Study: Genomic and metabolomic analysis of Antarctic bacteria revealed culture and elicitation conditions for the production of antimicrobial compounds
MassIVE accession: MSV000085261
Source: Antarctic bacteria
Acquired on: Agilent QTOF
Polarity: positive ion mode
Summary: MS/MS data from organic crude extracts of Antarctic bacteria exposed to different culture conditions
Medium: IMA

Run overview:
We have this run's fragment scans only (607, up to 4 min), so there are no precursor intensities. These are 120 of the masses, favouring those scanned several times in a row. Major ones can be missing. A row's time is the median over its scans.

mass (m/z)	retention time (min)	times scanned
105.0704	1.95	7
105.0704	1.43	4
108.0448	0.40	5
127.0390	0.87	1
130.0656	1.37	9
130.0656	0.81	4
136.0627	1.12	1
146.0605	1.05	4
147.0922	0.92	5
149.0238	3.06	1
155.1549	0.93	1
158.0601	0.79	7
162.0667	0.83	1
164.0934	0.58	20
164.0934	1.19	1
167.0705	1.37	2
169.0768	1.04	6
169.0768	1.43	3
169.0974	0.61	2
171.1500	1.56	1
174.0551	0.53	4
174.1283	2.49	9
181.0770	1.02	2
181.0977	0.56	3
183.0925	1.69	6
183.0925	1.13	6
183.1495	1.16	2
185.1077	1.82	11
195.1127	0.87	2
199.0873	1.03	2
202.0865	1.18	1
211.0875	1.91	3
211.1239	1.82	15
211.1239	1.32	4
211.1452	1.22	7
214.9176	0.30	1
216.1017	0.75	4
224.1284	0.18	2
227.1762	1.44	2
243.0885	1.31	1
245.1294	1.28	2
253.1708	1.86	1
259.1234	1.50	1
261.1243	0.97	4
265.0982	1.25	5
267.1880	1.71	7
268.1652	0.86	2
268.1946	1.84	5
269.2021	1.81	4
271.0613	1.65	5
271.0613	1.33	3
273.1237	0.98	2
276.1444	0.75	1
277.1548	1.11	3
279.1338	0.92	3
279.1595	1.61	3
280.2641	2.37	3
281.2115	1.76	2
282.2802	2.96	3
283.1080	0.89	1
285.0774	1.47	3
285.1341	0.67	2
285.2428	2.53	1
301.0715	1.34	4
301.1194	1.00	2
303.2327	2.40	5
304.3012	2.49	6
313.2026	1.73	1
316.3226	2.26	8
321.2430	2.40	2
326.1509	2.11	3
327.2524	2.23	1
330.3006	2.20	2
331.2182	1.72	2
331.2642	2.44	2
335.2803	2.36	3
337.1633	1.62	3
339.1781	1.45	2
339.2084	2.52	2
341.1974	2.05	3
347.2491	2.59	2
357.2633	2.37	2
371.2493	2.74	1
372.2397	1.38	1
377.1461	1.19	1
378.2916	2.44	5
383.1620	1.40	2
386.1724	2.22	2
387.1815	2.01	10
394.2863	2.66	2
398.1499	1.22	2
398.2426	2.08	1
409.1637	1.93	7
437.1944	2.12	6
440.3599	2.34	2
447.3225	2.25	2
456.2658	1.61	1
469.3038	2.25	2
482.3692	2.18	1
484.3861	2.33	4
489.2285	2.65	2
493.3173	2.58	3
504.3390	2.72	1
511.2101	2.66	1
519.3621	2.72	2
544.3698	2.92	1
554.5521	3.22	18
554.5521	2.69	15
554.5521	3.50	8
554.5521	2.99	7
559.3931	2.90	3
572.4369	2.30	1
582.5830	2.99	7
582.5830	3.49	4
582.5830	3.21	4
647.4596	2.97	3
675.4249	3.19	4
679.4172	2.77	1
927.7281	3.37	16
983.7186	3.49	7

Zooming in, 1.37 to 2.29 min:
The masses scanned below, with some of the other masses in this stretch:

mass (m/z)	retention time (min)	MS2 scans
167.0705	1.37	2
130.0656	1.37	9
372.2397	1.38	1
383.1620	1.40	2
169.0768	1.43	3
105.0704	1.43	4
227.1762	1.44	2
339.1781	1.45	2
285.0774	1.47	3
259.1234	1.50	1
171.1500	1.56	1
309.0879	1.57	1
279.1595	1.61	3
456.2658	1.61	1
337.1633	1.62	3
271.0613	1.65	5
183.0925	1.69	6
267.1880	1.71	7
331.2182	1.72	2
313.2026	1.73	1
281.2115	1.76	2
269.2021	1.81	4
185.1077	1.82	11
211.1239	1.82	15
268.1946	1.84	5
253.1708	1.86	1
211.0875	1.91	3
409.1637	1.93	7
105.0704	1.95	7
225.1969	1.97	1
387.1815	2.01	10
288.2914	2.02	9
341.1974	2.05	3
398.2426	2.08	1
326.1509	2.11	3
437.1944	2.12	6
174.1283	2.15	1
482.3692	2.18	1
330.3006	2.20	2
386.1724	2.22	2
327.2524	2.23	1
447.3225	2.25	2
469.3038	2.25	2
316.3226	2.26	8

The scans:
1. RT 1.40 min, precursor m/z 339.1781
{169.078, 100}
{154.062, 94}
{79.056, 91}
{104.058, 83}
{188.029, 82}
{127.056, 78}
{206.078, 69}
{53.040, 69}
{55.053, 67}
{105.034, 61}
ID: Small ions: 55.053 C4H7+, 53.040 C4H5+. No confident formula. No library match.

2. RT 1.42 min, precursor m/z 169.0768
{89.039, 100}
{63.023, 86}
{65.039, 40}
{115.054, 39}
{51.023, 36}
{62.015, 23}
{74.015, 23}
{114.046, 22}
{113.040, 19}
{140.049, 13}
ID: [M+H]+ of C11H8N2; best candidate, uncertain: Norharman, c1ccc2c(c1)[nH]c1cnccc12.
Structure candidates for C11H8N2 [M+H]+, most likely first: Norharman, c1ccc2c(c1)[nH]c1cnccc12, p=52% | C1=Cc2c[nH]c3cccc(c23)C=N1, p=4% | other, p=44%

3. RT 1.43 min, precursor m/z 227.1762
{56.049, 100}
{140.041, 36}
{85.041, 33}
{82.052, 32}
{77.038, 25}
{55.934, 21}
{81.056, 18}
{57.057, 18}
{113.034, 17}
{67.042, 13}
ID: Ion formula probably C12H23N2O2+. A better scan would help confirm this.
Structure candidates for C12H22N2O2 [M+H]+, most likely first: 1-N,2-N-bis(prop-2-enoxy)cyclohexane-1,2-diamine, C=CCONC1CCCCC1NOCC=C, p=10% | CC(=NOCC(O)CNC(C)(C)C)C1C=C1 (in silico), p=8% | other, p=82%

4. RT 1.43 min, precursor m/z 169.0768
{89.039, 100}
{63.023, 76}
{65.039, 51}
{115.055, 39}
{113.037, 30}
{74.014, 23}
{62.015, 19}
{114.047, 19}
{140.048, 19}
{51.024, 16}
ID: [M+H]+ of C11H8N2; best candidate, uncertain: Norharman, c1ccc2c(c1)[nH]c1cnccc12.
Structure candidates for C11H8N2 [M+H]+, most likely first: Norharman, c1ccc2c(c1)[nH]c1cnccc12, p=53% | C1=Cc2c[nH]c3cccc(c23)C=N1, p=4% | other, p=43%

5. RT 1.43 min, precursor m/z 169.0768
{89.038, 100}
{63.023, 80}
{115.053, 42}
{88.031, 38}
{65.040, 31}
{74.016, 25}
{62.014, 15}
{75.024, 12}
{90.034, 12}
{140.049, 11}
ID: [M+H]+ of C11H8N2; best candidate, uncertain: Norharman, c1ccc2c(c1)[nH]c1cnccc12.
Structure candidates for C11H8N2 [M+H]+, most likely first: Norharman, c1ccc2c(c1)[nH]c1cnccc12, p=52% | C1=Cc2c[nH]c3cccc(c23)C=N1, p=4% | other, p=44%

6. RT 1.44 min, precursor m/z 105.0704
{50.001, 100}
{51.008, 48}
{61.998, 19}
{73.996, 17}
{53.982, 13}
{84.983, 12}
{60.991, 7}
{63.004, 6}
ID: Ion formula probably C8H9+. Some main peaks are unassigned, so the spectrum may be mixed.

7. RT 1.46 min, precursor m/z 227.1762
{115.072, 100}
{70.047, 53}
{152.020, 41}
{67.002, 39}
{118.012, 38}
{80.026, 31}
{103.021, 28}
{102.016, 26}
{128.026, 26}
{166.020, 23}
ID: Ion formula probably C12H23N2O2+. A better scan would help confirm this. Some main peaks are unassigned, so the spectrum may be mixed.

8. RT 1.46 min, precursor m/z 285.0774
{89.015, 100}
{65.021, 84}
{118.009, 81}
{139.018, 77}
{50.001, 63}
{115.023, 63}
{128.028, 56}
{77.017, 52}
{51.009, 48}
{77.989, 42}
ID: Precursor loses C6H10O4 to 139.018. Ion formula C16H13O5+; adduct and structure open. A better scan would help confirm this. Some main peaks are unassigned, so the spectrum may be mixed.

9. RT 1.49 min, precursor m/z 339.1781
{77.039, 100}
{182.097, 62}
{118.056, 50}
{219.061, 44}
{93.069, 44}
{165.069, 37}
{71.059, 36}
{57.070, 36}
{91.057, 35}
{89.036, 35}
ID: Small ions: 77.039 C6H5+, 71.059 C3H7N2+, 57.070 C4H9+. No confident formula. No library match.

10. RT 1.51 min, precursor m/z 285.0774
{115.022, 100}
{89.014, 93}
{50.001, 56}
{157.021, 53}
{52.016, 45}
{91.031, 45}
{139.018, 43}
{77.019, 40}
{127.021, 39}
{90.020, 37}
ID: Ion formula probably C16H13O5+. A better scan would help confirm this. Some main peaks are unassigned, so the spectrum may be mixed.

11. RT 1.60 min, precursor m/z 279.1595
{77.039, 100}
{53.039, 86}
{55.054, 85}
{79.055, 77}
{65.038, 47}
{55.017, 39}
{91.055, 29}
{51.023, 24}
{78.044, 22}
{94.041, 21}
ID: Ion formula probably C16H23O4+.

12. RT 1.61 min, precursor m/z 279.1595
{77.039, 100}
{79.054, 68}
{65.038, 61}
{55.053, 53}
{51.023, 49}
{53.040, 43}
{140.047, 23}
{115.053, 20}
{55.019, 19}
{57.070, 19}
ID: Ion formula probably C16H23O4+.

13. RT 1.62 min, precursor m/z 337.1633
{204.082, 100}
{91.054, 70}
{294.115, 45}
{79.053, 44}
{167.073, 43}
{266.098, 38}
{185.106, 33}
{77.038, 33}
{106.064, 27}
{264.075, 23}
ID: Small ions: 91.054 C7H7+. Often a marker: 91.054 (benzyl or tropylium); isomers are possible. No confident formula. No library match.

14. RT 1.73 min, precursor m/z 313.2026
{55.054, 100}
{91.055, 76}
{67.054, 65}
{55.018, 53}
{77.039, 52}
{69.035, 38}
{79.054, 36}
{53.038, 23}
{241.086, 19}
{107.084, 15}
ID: Small ions: 77.039 C6H5+, 67.054 C5H7+, 55.054 C4H7+, 55.018 C3H3O+. Tentative formulas, best first: C16H30N2O2P+ 0.25. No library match.

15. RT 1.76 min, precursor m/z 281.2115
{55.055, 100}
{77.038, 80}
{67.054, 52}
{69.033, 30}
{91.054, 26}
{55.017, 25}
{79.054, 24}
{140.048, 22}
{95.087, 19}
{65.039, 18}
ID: Ion formula probably C17H29O3+. A better scan would help confirm this.

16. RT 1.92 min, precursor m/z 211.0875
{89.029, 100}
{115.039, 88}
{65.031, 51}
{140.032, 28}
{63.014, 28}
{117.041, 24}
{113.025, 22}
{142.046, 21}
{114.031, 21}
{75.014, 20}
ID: Ion formula probably C13H11N2O+. A better scan would help confirm this. Some main peaks are unassigned, so the spectrum may be mixed.

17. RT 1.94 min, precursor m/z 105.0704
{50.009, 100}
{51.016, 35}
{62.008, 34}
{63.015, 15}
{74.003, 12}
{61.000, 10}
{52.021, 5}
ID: Ion formula C8H9+; adduct and structure open. Some main peaks are unassigned, so the spectrum may be mixed.

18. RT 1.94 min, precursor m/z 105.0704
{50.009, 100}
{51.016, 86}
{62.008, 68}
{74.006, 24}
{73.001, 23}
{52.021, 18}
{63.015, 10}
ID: Ion formula C8H9+; adduct and structure open. Some main peaks are unassigned, so the spectrum may be mixed.

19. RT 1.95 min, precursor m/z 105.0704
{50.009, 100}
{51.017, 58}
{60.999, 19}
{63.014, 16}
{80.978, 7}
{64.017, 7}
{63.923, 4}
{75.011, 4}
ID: Ion formula C8H9+; adduct and structure open. Some main peaks are unassigned, so the spectrum may be mixed.

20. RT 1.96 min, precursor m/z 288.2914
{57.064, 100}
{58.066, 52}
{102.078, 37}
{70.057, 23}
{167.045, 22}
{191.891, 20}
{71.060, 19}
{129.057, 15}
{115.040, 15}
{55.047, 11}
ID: Ion formula probably C17H38NO2+. A better scan would help confirm this. Some main peaks are unassigned, so the spectrum may be mixed.

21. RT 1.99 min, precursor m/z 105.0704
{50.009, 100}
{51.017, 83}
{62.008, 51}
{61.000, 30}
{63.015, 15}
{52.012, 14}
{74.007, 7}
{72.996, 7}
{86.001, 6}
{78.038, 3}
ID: Ion formula C8H9+; adduct and structure open. Some main peaks are unassigned, so the spectrum may be mixed.

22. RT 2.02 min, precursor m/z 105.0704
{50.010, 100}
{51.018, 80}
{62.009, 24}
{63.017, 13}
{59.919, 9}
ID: Ion formula C8H9+; adduct and structure open. Some main peaks are unassigned, so the spectrum may be mixed.

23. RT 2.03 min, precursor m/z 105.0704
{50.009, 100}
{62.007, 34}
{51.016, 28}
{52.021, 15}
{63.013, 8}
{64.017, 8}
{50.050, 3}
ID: Ion formula C8H9+; adduct and structure open. Some main peaks are unassigned, so the spectrum may be mixed.

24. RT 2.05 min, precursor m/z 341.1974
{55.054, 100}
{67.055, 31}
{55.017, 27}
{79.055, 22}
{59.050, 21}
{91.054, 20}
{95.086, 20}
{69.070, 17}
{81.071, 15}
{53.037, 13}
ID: Small ions: 79.055 C6H7+, 67.055 C5H7+, 59.050 C3H7O+, 55.054 C4H7+, 55.017 C3H3O+. No confident formula. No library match.

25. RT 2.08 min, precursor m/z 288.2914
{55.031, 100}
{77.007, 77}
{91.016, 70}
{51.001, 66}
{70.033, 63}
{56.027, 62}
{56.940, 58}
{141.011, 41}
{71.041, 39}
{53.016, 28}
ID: Ion formula C17H38NO2+; adduct and structure open. A better scan would help confirm this. Some main peaks are unassigned, so the spectrum may be mixed.

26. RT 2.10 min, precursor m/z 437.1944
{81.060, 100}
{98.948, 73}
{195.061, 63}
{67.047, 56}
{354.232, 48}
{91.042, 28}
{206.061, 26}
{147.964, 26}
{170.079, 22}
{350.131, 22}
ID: Ion formula probably C24H30NaO6+. A better scan would help confirm this. Some main peaks are unassigned, so the spectrum may be mixed.

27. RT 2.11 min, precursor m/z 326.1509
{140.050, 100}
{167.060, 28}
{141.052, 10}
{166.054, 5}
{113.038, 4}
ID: Likely formula C18H19N3O3 ([M+H]+, ion C18H20N3O3+).
Structure candidates for C18H19N3O3 [M+H]+, most likely first: CC(C)CC(NC(=O)c1cc2c(cn1)[nH]c1ccccc12)C(=O)O, p=7% | CCC(C)C(NC(=O)c1cc2c(cn1)[nH]c1ccccc12)C(=O)O, p=7% | other, p=86%

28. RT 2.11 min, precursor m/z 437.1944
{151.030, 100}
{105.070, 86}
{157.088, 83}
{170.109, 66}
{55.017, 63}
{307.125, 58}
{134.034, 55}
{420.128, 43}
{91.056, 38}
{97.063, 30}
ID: Ion formula probably C24H30NaO6+. A better scan would help confirm this.
Structure candidates for C24H30O6 [M+Na]+, most likely first: Eplerenone, COC(=O)C1CC2=CC(=O)CCC2(C)C23OC2CC2(C)C(CCC24CCC(=O)O4)C13, p=18% | other, p=82%

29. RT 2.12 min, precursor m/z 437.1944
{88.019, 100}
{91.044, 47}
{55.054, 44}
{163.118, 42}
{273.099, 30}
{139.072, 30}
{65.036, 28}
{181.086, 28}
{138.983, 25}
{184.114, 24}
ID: Ion formula probably C24H30NaO6+. A better scan would help confirm this. Some main peaks are unassigned, so the spectrum may be mixed.

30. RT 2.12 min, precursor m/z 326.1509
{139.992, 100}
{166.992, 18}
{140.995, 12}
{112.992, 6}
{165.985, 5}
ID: Ion formula probably C18H20N3O3+. A better scan would help confirm this. Some main peaks are unassigned, so the spectrum may be mixed.

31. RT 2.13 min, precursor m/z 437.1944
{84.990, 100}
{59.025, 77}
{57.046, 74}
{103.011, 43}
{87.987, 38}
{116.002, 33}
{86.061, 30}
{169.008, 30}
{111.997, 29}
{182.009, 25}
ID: Ion formula probably C24H30NaO6+. A better scan would help confirm this. Some main peaks are unassigned, so the spectrum may be mixed.

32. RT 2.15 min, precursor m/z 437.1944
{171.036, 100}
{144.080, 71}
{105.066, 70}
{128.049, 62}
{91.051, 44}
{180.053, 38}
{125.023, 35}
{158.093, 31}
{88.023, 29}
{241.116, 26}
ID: Ion formula probably C24H30NaO6+. A better scan would help confirm this. Some main peaks are unassigned, so the spectrum may be mixed.

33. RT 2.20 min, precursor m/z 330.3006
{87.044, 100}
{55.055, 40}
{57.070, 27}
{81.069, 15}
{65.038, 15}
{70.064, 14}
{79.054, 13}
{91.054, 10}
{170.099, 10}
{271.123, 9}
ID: Ion formula C19H40NO3+; adduct and structure open. A better scan would help confirm this.

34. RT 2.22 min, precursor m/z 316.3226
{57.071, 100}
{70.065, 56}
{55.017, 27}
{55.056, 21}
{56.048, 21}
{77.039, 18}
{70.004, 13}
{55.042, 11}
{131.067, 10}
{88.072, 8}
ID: Tentatively 2-[2-hydroxyethyl(pentadecyl)amino]ethanol, CCCCCCCCCCCCCCCN(CCO)CCO or a related isomer (C19H41NO2, [M+H]+). Class: Organonitrogen compounds.

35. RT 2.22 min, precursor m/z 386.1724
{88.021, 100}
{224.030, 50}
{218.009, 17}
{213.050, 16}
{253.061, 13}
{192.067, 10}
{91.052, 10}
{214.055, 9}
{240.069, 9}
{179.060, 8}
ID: Tentative formulas, best first: C17H28N3O5S+ 0.10. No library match.

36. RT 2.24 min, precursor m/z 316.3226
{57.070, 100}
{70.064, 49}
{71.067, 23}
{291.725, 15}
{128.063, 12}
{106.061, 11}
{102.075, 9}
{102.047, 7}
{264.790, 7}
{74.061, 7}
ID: Ion formula C19H42NO2+; adduct and structure open. A better scan would help confirm this.

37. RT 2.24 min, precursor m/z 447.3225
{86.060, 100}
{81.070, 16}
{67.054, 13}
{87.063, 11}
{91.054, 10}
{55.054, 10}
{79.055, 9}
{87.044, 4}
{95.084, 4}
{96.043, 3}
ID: Small ions: 91.054 C7H7+, 86.060 C4H8NO+, 81.070 C6H9+, 67.054 C5H7+, 55.054 C4H7+. Tentative formulas, best first: C23H47N2O4S+ 0.12; C26H43N2O4+ 0.09. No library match.

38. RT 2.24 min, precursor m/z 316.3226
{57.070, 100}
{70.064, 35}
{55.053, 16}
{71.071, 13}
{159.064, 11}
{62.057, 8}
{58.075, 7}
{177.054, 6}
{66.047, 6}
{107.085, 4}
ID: Tentatively 2-[2-hydroxyethyl(pentadecyl)amino]ethanol, CCCCCCCCCCCCCCCN(CCO)CCO or a related isomer (C19H41NO2, [M+H]+).

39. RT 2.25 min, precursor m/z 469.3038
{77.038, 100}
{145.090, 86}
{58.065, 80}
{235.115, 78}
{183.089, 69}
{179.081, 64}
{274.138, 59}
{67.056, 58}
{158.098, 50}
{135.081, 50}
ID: Small ions: 67.056 C5H7+, 58.065 C3H8N+. No confident formula. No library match.

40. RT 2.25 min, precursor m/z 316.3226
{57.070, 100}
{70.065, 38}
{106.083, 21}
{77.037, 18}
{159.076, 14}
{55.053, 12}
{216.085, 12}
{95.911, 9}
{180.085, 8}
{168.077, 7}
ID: Peaks explained: 57.070 C4H9+, 55.053 C4H7+. Ion formula probably C19H42NO2+.

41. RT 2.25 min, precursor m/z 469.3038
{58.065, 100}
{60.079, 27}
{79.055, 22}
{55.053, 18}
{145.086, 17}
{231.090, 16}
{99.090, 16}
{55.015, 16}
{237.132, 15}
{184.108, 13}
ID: Small ions: 79.055 C6H7+, 58.065 C3H8N+, 55.053 C4H7+. No confident formula. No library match.

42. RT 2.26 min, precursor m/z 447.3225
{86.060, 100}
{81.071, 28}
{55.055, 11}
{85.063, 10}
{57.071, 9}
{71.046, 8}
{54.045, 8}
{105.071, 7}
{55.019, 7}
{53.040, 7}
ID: Small ions: 86.060 C4H8NO+, 81.071 C6H9+, 57.071 C4H9+, 55.055 C4H7+, 55.019 C3H3O+. No confident formula. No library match.

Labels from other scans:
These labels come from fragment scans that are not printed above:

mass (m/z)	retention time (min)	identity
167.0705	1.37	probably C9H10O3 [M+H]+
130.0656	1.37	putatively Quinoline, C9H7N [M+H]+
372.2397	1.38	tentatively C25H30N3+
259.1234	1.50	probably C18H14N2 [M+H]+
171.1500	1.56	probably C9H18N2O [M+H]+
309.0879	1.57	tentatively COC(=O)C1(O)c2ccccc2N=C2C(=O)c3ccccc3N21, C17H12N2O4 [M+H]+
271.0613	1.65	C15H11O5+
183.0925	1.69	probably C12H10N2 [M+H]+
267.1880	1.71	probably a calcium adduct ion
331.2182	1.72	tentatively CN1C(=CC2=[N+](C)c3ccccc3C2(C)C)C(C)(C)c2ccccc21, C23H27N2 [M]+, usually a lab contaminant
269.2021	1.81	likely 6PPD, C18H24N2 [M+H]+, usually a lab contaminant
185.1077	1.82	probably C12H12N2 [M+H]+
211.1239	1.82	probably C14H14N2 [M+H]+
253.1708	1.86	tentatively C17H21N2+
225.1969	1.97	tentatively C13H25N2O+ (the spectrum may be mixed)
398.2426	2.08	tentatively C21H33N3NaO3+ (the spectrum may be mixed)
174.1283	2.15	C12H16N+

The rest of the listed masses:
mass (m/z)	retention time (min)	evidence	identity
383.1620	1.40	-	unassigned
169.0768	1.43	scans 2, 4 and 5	tentatively Norharman, C11H8N2 [M+H]+
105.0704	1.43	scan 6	tentatively C8H9+ (the spectrum may be mixed)
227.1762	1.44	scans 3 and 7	tentatively C12H23N2O2+
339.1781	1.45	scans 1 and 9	unassigned
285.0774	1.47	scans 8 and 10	probably C16H13O5+ (the spectrum may be mixed)
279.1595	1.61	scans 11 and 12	tentatively C16H23O4+
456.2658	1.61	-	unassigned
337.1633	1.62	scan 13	unassigned
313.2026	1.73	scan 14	unassigned
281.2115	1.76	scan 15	tentatively C17H29O3+
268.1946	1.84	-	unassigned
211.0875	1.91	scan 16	tentatively C13H11N2O+ (the spectrum may be mixed)
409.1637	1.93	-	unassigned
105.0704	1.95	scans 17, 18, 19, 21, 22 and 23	probably C8H9+ (the spectrum may be mixed)
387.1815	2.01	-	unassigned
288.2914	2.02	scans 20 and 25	tentatively C17H38NO2+ (the spectrum may be mixed)
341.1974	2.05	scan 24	unassigned
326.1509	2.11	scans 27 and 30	probably C18H19N3O3 [M+H]+
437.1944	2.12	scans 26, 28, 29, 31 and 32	tentatively C24H30NaO6+ (the spectrum may be mixed)
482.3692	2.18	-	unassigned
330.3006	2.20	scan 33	probably C19H40NO3+
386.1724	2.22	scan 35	unassigned
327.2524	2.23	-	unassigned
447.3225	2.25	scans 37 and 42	unassigned
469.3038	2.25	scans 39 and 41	unassigned
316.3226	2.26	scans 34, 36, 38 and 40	tentatively 2-[2-hydroxyethyl(pentadecyl)amino]ethanol or an isomer, C19H41NO2 [M+H]+, usually a lab contaminant